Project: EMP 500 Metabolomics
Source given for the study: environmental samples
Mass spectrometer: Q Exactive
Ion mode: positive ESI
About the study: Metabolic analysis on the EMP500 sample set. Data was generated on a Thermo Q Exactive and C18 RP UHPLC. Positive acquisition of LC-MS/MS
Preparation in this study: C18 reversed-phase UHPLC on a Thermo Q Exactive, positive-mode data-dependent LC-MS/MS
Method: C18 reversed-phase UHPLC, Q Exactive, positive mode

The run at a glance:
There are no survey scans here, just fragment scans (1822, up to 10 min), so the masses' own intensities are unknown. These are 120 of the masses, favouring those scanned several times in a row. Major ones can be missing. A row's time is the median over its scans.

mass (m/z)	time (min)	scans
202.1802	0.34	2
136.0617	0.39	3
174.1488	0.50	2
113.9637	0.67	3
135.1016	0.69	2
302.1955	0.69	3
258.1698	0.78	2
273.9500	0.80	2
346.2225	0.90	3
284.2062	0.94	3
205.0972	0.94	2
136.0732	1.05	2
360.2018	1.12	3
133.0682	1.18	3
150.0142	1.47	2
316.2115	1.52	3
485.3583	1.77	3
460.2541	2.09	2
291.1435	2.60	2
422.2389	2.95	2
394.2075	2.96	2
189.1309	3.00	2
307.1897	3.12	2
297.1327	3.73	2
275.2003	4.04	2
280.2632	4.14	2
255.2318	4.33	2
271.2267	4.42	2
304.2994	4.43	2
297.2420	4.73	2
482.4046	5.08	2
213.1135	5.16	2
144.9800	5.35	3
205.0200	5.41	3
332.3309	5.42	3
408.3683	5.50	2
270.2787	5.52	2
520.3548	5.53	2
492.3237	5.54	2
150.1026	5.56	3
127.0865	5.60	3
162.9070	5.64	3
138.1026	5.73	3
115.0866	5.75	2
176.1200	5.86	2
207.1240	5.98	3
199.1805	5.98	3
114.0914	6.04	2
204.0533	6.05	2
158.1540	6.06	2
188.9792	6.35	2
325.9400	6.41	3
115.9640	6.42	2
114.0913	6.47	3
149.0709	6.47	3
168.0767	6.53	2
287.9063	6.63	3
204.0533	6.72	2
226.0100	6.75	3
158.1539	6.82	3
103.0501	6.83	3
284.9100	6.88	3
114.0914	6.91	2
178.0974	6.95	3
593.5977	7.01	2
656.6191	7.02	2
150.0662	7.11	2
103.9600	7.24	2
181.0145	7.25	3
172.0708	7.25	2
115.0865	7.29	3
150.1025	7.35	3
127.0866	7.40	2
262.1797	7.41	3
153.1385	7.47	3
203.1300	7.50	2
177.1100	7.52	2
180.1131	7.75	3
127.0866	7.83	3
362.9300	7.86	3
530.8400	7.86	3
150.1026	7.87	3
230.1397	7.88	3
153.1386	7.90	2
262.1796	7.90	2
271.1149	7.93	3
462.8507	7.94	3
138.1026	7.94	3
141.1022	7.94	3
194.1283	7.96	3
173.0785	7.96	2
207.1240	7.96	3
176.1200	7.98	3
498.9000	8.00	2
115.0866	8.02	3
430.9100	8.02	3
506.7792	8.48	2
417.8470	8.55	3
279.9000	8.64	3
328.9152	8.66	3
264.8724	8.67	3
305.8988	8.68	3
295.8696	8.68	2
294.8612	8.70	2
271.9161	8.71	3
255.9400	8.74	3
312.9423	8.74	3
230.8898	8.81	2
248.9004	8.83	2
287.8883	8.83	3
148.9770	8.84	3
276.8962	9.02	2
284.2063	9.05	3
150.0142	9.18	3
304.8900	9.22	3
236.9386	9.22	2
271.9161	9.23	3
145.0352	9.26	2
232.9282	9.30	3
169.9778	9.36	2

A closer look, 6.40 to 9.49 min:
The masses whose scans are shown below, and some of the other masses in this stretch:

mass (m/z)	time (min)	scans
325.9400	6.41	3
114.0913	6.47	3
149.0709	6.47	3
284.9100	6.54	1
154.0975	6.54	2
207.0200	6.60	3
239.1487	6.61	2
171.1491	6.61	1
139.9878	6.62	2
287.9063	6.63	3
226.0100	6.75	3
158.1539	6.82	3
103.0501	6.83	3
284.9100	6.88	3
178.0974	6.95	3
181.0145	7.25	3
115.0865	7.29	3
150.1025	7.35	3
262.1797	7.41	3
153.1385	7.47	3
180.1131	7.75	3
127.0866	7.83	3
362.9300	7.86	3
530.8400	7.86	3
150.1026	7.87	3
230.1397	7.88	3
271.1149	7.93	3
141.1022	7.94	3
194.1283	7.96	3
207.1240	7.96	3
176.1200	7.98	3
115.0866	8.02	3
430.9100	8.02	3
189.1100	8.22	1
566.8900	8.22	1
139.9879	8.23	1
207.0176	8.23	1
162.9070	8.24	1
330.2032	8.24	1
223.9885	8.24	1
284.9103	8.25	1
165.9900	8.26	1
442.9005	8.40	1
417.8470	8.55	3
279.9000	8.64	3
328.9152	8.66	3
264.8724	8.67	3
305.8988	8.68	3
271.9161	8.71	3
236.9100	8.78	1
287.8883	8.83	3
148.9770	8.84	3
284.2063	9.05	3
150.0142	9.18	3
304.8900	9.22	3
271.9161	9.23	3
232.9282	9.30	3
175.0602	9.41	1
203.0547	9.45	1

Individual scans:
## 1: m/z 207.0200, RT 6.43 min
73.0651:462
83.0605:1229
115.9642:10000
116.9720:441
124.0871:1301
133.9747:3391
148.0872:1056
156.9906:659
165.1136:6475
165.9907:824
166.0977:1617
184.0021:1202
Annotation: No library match. Formula: undetermined.

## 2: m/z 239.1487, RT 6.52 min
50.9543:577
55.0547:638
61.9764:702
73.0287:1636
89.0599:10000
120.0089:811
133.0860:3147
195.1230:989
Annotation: Likely pentaethylene glycol, OCCOCCOCCOCCOCCO (C10H22O6, [M+H]+). (p = 0.85). Class: Organooxygen compounds.
Candidates for C10H22O6 [M+H]+, with the chance of each: pentaethylene glycol, OCCOCCOCCOCCOCCO: 0.85; none of these: 0.15

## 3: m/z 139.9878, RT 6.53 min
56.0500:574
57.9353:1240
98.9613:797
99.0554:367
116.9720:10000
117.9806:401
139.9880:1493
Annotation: Likely inorganic or metal-containing ion. A better scan would help confirm this. (p = 0.78)

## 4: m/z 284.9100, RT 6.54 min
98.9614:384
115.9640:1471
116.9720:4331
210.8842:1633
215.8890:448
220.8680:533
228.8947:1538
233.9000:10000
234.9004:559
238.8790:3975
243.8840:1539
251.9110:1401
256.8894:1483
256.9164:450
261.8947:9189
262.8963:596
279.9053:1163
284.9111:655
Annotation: Likely inorganic or metal-containing ion. (p = 0.80)

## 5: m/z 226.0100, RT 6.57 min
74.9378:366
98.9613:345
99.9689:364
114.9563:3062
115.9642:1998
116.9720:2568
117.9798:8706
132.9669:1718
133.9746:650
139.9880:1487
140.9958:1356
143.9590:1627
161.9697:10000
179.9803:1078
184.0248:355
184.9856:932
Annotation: Likely inorganic or metal-containing ion. (p = 0.80)

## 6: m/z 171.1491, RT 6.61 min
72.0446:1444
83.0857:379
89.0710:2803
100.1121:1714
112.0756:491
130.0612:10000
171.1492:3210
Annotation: Assigned product ions: 100.1121 C6H14N+, 89.0710 C3H9N2O+. Ion C9H19N2O+, likely [M+H]+ of C9H18N2O; structure open. Much of the strong signal is not assigned to this ion.

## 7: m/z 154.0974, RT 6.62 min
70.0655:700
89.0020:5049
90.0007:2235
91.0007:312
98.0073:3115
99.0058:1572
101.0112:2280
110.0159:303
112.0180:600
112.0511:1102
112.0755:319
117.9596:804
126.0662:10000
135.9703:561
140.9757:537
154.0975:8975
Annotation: Fragment formulas: 126.0662 C5H8N3O+, 112.0511 C4H6N3O+, 70.0655 C4H8N+. Ion C7H12N3O+, likely [M+H]+ of C7H11N3O; structure open.

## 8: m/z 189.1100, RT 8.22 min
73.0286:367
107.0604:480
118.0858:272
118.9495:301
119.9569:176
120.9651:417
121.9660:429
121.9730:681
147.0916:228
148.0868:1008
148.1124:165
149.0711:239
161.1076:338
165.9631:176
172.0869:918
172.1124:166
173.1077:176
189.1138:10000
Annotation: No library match. Formula: undetermined. Low-mass fragments fit 118.0858 C5H12NO2+, 107.0604 C6H7N2+.

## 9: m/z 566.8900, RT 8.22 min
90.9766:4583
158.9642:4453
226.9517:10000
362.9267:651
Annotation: Likely salt cluster ion. (p = 0.80)

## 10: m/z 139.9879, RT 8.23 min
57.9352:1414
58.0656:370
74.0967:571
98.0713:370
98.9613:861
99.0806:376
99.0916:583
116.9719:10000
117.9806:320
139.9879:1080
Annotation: Reads as nickel adduct ion (NiC4H6N2+). (p = 0.60)

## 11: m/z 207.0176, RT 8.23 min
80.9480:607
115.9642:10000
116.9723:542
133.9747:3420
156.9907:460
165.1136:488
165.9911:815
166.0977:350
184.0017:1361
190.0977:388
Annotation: Likely inorganic or metal-containing ion. A better scan would help confirm this. (p = 0.78)

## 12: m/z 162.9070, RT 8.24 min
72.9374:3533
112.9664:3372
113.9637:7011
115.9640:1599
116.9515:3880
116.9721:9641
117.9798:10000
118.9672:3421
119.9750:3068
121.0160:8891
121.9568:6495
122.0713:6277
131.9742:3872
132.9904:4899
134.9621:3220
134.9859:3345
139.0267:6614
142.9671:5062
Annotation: Likely inorganic or metal-containing ion. (p = 0.80)

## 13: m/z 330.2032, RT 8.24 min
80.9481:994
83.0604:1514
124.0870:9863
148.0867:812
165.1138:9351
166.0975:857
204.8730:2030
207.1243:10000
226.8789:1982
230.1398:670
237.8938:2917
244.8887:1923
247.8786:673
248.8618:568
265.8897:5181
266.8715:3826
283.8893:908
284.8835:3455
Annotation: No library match. Formula: undetermined. Low-mass fragments fit 166.0975 C8H12N3O+, 124.0870 C6H10N3+, 83.0604 C4H7N2+.

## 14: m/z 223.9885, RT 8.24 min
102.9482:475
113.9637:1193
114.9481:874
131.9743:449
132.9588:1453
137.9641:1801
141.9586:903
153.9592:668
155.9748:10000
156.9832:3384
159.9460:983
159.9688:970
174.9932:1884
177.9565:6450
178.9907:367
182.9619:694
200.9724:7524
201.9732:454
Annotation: Likely inorganic or metal-containing ion. (p = 0.80)

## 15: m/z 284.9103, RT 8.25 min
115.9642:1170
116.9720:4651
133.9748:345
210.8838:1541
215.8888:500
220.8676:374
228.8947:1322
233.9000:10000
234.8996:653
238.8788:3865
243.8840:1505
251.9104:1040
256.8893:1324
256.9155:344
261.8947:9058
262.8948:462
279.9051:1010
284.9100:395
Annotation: Likely inorganic or metal-containing ion. (p = 0.80)

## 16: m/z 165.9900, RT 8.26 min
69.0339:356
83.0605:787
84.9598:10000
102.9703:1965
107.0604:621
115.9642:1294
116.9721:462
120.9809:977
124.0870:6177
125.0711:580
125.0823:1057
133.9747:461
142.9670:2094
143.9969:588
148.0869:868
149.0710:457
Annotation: Likely inorganic or metal-containing ion. A better scan would help confirm this. (p = 0.69)

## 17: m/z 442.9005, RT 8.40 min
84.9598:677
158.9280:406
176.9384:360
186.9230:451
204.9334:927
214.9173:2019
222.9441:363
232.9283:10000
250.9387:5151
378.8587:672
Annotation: Likely inorganic or metal-containing ion. (p = 0.80)

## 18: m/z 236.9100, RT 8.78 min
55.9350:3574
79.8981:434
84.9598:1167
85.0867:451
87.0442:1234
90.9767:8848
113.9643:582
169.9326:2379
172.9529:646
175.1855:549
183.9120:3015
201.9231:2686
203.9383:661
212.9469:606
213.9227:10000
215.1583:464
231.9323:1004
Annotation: Likely inorganic or metal-containing ion. (p = 0.80)

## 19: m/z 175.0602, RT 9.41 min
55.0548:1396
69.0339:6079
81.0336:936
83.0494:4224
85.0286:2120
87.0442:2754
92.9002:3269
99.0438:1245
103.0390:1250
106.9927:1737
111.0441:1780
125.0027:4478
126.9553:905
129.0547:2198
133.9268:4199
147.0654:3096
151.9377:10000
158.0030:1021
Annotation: Ion formula C7H11O5+; adduct and structure open. (p = 0.99).
Candidates, with the chance of each: O=COC1COC2C(O)COC12 as [M+H]+: 0.29; O=COC(CO)C1OCC(O)C1O as [M+H-H2O]+: 0.06; [2-(3,4-dihydroxyoxolan-2-yl)-2-hydroxyethyl] formate, O=COCC(O)C1OCC(O)C1O as [M+H-H2O]+: 0.03; none of these: 0.62

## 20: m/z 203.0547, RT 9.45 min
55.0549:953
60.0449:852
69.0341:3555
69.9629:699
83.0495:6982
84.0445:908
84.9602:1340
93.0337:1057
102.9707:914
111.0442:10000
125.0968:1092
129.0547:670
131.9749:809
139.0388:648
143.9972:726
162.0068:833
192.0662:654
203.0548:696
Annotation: Ion C8H11O6+, likely [M+H]+ of C8H10O6; structure open. (p = 0.74)

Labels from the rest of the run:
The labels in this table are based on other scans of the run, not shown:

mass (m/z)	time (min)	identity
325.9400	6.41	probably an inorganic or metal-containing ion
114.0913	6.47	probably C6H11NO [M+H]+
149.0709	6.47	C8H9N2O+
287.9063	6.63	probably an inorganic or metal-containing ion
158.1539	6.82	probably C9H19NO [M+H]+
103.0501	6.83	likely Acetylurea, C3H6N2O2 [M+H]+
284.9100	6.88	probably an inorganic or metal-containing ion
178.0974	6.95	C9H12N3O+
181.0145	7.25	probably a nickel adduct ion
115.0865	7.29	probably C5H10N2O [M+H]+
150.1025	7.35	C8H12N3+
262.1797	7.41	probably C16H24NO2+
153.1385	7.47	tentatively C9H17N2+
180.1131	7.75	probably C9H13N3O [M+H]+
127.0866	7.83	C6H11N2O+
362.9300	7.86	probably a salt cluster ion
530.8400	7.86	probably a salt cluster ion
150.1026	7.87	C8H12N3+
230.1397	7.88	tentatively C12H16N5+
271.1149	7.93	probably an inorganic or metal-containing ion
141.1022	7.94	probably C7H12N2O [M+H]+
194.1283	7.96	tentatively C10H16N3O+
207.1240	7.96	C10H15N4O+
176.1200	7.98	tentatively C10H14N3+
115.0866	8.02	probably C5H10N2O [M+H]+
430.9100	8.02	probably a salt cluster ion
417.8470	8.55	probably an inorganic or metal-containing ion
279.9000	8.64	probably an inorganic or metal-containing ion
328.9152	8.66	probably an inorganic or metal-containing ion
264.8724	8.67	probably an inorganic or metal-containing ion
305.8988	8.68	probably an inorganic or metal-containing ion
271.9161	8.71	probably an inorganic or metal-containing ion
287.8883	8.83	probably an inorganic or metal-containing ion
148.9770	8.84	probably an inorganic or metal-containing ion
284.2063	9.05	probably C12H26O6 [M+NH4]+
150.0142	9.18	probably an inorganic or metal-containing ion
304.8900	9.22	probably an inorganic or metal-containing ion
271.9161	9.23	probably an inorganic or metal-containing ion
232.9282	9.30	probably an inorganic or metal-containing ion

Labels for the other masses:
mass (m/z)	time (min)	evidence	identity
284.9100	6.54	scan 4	probably an inorganic or metal-containing ion
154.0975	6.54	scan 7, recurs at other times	probably C7H11N3O [M+H]+ (perhaps background, or a peak's tail)
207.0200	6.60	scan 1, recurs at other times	unknown (perhaps background, or a peak's tail)
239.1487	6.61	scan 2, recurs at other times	likely pentaethylene glycol, C10H22O6 [M+H]+, usually a lab contaminant (perhaps background, or a peak's tail)
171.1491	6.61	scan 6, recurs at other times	probably C9H18N2O [M+H]+ (the spectrum may be mixed) (perhaps background, or a peak's tail)
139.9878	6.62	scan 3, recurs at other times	probably an inorganic or metal-containing ion (perhaps background, or a peak's tail)
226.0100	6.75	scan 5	probably an inorganic or metal-containing ion
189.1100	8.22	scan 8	unknown
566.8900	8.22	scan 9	probably a salt cluster ion
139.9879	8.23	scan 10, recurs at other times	probably a nickel adduct ion (perhaps background, or a peak's tail)
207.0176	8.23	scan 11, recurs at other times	probably an inorganic or metal-containing ion (perhaps background, or a peak's tail)
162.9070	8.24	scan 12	probably an inorganic or metal-containing ion
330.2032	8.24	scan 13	unknown
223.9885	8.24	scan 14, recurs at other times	probably an inorganic or metal-containing ion (perhaps background, or a peak's tail)
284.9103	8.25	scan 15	probably an inorganic or metal-containing ion
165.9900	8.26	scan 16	probably an inorganic or metal-containing ion
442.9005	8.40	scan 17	probably an inorganic or metal-containing ion
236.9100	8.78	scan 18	probably an inorganic or metal-containing ion
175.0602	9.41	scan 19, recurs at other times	C7H11O5+ (perhaps background, or a peak's tail)
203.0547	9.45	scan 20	probably C8H10O6 [M+H]+